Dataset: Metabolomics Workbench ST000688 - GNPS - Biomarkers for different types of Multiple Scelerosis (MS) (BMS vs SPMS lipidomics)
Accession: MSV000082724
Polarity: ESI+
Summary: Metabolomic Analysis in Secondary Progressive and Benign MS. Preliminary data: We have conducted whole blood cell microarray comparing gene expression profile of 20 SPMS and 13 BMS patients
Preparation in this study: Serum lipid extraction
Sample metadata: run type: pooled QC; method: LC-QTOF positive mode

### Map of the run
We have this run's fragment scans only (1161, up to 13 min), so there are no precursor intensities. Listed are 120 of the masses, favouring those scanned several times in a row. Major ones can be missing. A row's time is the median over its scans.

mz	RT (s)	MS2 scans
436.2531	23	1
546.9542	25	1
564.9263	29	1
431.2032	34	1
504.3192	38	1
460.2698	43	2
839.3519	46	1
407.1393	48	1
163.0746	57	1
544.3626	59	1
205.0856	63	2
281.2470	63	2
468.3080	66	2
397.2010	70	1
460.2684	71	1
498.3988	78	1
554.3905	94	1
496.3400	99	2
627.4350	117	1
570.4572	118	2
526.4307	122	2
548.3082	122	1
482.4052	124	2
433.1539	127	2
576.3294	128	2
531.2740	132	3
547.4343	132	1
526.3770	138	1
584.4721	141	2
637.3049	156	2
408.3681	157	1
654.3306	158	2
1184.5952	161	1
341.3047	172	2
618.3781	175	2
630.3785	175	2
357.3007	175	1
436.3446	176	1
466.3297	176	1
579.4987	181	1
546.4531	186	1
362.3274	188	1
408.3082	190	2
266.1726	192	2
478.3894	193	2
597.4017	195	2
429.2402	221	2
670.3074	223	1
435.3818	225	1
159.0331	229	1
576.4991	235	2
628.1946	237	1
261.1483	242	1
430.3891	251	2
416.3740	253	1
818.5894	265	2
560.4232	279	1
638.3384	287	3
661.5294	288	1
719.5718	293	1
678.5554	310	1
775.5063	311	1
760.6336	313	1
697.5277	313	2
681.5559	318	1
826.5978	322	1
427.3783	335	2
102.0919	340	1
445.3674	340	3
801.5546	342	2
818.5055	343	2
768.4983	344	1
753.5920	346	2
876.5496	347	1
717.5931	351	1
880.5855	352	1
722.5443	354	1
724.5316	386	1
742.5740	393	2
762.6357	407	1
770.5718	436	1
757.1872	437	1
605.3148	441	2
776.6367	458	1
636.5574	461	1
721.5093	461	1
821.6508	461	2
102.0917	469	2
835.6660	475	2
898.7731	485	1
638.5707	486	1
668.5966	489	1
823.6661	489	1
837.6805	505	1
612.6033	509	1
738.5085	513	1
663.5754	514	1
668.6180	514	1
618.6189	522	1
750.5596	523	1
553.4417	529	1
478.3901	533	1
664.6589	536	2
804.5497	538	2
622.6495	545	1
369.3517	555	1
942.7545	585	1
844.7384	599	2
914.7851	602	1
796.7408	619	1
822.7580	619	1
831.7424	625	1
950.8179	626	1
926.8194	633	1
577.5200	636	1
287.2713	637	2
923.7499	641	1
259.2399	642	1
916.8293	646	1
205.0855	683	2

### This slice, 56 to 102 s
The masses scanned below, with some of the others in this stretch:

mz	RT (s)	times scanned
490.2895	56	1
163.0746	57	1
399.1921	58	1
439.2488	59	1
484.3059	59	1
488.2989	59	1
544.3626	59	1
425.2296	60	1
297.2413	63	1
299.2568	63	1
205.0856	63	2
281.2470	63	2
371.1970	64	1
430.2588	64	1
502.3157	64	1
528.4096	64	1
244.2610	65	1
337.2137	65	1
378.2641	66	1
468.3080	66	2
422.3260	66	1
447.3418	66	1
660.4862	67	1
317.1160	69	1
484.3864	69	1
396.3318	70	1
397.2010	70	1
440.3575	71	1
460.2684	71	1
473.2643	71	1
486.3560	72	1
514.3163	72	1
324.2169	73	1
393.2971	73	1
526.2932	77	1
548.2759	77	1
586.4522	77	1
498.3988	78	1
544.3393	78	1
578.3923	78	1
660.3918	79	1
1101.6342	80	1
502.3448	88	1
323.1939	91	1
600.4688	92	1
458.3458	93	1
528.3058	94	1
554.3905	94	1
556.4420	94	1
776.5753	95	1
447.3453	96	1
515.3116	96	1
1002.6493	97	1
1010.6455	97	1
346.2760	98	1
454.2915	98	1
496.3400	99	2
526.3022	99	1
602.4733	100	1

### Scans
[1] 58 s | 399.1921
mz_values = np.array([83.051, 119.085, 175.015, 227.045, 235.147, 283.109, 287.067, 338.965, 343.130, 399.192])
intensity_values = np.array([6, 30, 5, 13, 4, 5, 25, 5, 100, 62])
Precursor loses C4H8 to 343.130. Low-mass fragments fit 119.085 C9H11+. Candidate ion formulas, none certain: C22H27N2O5+ 0.45. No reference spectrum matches.

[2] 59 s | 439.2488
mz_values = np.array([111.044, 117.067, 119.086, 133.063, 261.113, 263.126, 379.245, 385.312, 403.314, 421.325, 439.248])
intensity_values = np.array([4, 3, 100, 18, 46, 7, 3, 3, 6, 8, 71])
Peaks explained: 263.126 C15H19O4+, 261.113 C15H17O4+, 119.086 C9H11+. Ion formula probably C27H35O5+.

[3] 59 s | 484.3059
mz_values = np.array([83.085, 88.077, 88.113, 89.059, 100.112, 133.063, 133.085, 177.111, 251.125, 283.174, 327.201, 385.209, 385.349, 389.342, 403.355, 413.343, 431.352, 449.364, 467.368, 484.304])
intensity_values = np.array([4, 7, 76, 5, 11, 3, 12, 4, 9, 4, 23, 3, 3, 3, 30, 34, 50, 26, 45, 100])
Low-mass fragments fit 100.112 C6H14N+, 89.059 C4H9O2+, 88.113 C5H14N+. No confident formula. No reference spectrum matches.

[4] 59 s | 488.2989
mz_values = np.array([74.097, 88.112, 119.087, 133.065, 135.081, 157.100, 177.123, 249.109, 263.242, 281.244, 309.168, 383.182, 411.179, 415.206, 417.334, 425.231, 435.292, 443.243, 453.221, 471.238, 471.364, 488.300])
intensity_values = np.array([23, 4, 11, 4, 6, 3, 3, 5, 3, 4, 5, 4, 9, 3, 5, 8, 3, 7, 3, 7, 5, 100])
Low-mass fragments fit 157.100 C12H13+, 135.081 C9H11O+, 88.112 C5H14N+, 74.097 C4H12N+. No confident formula. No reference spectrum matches.

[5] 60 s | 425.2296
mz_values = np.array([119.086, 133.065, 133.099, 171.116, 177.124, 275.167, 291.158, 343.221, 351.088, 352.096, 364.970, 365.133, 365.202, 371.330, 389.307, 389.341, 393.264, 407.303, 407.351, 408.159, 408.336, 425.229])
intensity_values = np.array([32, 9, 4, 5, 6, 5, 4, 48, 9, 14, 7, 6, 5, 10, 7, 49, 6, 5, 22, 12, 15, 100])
Peaks explained: 177.124 C10H18NaO+, 171.116 C13H15+, 133.065 C9H9O+, 119.086 C9H11+. Ion formula probably C24H34NaO5+.

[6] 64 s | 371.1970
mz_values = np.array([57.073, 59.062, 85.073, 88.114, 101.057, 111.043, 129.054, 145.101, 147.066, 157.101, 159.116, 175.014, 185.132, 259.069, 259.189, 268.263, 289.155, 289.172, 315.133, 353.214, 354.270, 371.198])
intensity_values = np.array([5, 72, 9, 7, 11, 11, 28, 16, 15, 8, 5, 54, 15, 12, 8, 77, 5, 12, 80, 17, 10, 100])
Precursor loses C4H8 to 315.133. Low-mass fragments fit 159.116 C12H15+, 157.101 C12H13+, 145.101 C11H13+. No confident formula. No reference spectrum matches.

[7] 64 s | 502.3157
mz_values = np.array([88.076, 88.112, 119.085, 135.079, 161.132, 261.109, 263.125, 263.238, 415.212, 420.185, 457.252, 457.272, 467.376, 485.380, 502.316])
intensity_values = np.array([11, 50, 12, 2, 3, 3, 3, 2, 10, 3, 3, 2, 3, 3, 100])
Low-mass fragments fit 161.132 C12H17+, 119.085 C9H11+, 88.112 C5H14N+, 88.076 C4H10NO+. No confident formula. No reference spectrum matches.

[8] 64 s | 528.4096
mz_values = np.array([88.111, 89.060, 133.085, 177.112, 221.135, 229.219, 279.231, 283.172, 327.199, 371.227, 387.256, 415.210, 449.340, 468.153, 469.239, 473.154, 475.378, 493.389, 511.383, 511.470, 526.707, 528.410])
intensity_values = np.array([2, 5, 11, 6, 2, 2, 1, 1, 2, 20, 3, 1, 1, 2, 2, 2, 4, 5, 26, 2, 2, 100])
Precursor loses NH3 to 511.383. [M+NH4]+ of C26H54O9; a weak lead is CCCCCCCCCCOCCOCCOCCOCCOCCOCCOCCOCCO or something close to it. This scan alone may not settle the call.

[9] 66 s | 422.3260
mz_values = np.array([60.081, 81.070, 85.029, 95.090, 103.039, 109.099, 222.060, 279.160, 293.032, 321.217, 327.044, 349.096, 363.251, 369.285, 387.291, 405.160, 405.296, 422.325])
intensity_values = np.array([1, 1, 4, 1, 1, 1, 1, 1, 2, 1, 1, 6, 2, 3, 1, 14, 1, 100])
Precursor loses C3H9N to 363.251. Ion formula probably C25H44NO4+. This scan alone may not settle the call.

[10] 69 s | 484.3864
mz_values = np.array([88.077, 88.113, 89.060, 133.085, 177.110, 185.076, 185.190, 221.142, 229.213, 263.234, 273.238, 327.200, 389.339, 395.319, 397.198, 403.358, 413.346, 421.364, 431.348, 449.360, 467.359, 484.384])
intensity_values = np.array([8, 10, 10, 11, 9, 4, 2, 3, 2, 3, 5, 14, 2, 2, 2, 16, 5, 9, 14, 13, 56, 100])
Precursor loses NH3 to 467.359. Low-mass fragments fit 89.060 C4H9O2+, 88.113 C5H14N+. No confident formula. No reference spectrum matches.

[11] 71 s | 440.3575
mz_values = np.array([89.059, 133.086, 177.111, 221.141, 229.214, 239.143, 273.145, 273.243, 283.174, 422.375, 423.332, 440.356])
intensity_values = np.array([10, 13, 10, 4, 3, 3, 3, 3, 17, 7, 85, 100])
Precursor loses NH3 to 423.332. Assigned product ions: 423.332 C22H47O7+, 283.174 C12H27O7+, 133.086 C6H13O3+, 89.059 C4H9O2+. [M+NH4]+ of C22H46O7; a weak lead is CCCCCCCCCCOCCOCCOCCOCCOCCOCCO or something close to it.

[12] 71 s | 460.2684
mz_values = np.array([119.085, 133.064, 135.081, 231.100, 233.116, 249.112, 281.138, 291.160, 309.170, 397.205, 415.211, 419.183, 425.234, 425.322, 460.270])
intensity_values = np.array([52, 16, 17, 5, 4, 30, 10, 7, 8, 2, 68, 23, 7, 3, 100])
Precursor loses C2H7N to 415.211. Fragments: 415.211 C24H31O6+, 119.085 C9H11+. Ion formula probably C26H38NO6+.

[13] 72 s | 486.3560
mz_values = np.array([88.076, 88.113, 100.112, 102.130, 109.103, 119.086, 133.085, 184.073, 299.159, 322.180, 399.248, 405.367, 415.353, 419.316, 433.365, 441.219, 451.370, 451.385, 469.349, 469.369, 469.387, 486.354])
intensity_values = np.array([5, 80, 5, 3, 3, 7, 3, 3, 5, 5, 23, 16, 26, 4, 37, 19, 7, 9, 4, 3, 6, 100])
Low-mass fragments fit 119.086 C9H11+, 100.112 C6H14N+, 88.076 C4H10NO+. No confident formula. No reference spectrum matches.

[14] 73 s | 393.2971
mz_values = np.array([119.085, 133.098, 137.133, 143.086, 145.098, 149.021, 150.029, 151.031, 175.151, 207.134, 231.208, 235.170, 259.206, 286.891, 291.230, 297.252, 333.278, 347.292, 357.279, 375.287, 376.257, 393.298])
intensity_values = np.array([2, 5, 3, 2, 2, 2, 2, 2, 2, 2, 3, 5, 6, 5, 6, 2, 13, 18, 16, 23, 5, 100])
Precursor loses H2O to 375.287, CH2O2 to 347.292. Assigned ions: 375.287 C24H39O3+, 357.279 C24H37O2+, 347.292 C23H39O2+, 333.278 C22H37O2+, 291.230 C19H31O2+, 259.206 C18H27O+. Ion formula probably C24H41O4+.

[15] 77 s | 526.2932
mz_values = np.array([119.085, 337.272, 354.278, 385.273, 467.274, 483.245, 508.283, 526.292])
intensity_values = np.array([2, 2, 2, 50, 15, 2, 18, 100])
Assigned ions: 508.283 C27H43NO6P+, 337.272 C21H37O3+. [M+H]+ of LPE 22:6, C27H44NO7P (rule-based lipid annotation). Double-bond position and branching are not determined.

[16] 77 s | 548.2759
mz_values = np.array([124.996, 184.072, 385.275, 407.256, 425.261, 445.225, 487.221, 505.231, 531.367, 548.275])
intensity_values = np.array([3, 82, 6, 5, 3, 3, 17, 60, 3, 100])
Elutes with scan 15, and together they fit one molecule, C27H44NO7P, as [M+H]+ there and [M+Na]+ here. The ion is then C27H44NNaO7P+.

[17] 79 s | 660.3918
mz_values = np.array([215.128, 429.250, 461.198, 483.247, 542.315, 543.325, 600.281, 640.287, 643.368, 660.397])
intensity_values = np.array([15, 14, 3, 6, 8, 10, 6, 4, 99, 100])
Fragments: 643.368 C33H55O12+, 215.128 C11H19O4+. Tentatively CC1(C)COC(=O)CCCCC(=O)OCC(C)(C)COC(=O)CCCCC(=O)OCC(C)(C)COC(=O)CCCCC(=O)OC1 (C33H54O12, [M+NH4]+).
Possible structures for C33H54O12 [M+NH4]+ (probability):
CC1(C)COC(=O)CCCCC(=O)OCC(C)(C)COC(=O)CCCCC(=O)OCC(C)(C)COC(=O)CCCCC(=O)OC1, p=0.52
CC1CCOC(=O)CCCCC(=O)OCC(C)(C)COC(=O)CCCCC(=O)OCC(C)(C)COC(=O)CCCCC(=O)OC1 (in silico), p=0.03
something else, p=0.45

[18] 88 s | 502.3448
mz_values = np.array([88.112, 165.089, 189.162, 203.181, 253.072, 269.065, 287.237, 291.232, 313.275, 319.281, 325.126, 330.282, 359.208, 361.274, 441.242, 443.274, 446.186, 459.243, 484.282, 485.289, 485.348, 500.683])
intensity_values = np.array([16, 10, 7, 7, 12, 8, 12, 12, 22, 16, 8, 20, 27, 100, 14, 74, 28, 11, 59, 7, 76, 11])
Low-mass fragments fit 88.112 C5H14N+. No confident formula. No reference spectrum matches.

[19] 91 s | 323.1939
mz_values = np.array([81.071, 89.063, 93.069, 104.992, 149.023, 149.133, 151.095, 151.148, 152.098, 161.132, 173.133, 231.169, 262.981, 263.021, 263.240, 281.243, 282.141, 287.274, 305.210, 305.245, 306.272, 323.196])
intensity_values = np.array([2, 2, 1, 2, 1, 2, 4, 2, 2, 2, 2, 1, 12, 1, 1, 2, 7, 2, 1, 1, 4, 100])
Low-mass fragments fit 151.148 C11H19+, 149.133 C11H17+, 93.069 C7H9+, 81.071 C6H9+. No confident formula. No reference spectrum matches.

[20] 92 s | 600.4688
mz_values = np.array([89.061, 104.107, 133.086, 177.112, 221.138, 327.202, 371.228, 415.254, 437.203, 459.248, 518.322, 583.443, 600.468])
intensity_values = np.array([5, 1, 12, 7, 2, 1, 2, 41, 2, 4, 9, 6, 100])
Precursor loses NH3 to 583.443. Assigned ions: 415.254 C18H39O10+, 133.086 C6H13O3+. [M+NH4]+ of C30H62O10; a weak lead is Polidocanol, CCCCCCCCCCCCOCCOCCOCCOCCOCCOCCOCCOCCOCCO or something close to it.

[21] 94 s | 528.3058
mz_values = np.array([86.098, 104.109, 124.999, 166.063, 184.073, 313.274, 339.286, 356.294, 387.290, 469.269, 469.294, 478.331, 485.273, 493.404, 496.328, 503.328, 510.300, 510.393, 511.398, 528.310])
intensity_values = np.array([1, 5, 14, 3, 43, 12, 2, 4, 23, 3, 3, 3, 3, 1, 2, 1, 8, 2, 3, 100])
Ion formula probably C27H47NO7P+. This scan alone may not settle the call.

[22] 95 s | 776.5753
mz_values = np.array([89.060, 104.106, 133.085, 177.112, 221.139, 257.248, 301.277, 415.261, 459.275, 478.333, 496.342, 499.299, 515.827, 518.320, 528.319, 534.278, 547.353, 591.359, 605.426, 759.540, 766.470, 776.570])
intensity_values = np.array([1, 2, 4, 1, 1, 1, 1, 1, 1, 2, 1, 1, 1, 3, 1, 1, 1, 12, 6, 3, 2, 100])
Ion formula probably C38H82NO14+. The call may need more than this one scan.
Possible structures for C38H78O14 [M+NH4]+ (probability):
CCCCCCCCCCCCOCCOCCOCCOCCOCCOCCOCCOCCOCCOCCOCCOCCOCCO, p=0.20
something else, p=0.80

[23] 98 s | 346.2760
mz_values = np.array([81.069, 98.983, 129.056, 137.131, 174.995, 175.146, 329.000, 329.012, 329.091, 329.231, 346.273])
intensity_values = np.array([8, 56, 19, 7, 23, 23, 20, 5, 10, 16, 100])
Ion formula probably C22H36NO2+. This scan alone may not settle the call.

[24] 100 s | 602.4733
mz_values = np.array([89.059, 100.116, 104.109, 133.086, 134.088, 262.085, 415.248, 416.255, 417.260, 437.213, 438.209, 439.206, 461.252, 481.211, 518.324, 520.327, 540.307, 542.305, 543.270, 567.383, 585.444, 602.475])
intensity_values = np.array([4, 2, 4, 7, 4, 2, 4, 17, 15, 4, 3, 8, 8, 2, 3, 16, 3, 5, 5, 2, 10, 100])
Precursor loses NH3 to 585.444. Low-mass fragments fit 89.059 C4H9O2+. No confident formula. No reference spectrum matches.

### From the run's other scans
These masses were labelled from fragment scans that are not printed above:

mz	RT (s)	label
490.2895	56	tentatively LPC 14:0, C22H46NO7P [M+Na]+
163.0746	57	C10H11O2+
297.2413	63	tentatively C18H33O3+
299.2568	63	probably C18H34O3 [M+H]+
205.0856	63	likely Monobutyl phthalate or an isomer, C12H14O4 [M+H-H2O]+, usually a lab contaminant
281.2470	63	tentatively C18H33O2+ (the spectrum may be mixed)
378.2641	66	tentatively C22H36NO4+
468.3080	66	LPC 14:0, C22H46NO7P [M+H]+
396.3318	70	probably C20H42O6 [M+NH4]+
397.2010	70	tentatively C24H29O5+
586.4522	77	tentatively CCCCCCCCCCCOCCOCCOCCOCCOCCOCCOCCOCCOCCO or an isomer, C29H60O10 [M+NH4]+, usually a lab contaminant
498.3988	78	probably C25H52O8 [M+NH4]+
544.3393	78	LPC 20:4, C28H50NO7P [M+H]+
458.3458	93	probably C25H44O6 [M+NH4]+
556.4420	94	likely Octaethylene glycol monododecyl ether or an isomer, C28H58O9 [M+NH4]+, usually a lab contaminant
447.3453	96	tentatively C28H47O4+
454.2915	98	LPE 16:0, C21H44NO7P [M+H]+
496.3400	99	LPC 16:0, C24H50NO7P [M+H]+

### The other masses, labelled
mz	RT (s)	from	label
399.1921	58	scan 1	unknown
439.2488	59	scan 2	tentatively C27H35O5+
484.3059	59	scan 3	unknown
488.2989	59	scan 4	unknown
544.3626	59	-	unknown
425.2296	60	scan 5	tentatively C24H34NaO5+
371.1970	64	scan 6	unknown
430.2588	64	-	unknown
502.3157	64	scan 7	unknown
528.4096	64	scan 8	tentatively CCCCCCCCCCOCCOCCOCCOCCOCCOCCOCCOCCO or an isomer, C26H54O9 [M+NH4]+, usually a lab contaminant
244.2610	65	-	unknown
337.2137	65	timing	probably [M+K]+ of the molecule that gives 299.2568 (C18H34O3)
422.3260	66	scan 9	tentatively C25H44NO4+
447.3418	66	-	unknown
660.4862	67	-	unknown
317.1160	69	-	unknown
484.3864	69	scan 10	unknown
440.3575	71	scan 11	tentatively CCCCCCCCCCOCCOCCOCCOCCOCCOCCO or an isomer, C22H46O7 [M+NH4]+, usually a lab contaminant
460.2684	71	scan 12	tentatively C26H38NO6+
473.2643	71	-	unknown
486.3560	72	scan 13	unknown
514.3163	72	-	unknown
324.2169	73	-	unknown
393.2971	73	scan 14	tentatively C24H41O4+
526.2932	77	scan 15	LPE 22:6, C27H44NO7P [M+H]+
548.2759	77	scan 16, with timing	probably [M+Na]+ of the molecule that gives 526.2932 (LPE 22:6)
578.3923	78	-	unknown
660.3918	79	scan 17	tentatively CC1(C)COC(=O)CCCCC(=O)OCC(C)(C)COC(=O)CCCCC(=O)OCC(C)(C)COC(=O)CCCCC(=O)OC1, C33H54O12 [M+NH4]+, usually a lab contaminant
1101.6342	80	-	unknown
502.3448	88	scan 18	unknown
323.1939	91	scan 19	unknown
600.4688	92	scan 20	tentatively Polidocanol or an isomer, C30H62O10 [M+NH4]+, usually a lab contaminant
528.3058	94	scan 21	tentatively C27H47NO7P+
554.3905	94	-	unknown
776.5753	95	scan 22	tentatively C38H82NO14+
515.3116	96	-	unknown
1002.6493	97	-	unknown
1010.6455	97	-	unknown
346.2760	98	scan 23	tentatively C22H36NO2+
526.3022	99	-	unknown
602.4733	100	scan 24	unknown

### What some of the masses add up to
- At 63 s, 2 masses probably come from one molecule, C18H34O3: 299.2568 [M+H]+ and 337.2137 [M+K]+.
- At 77 s, 2 masses probably come from one molecule, LPE 22:6 (C27H44NO7P): 526.2932 [M+H]+ and 548.2759 [M+Na]+.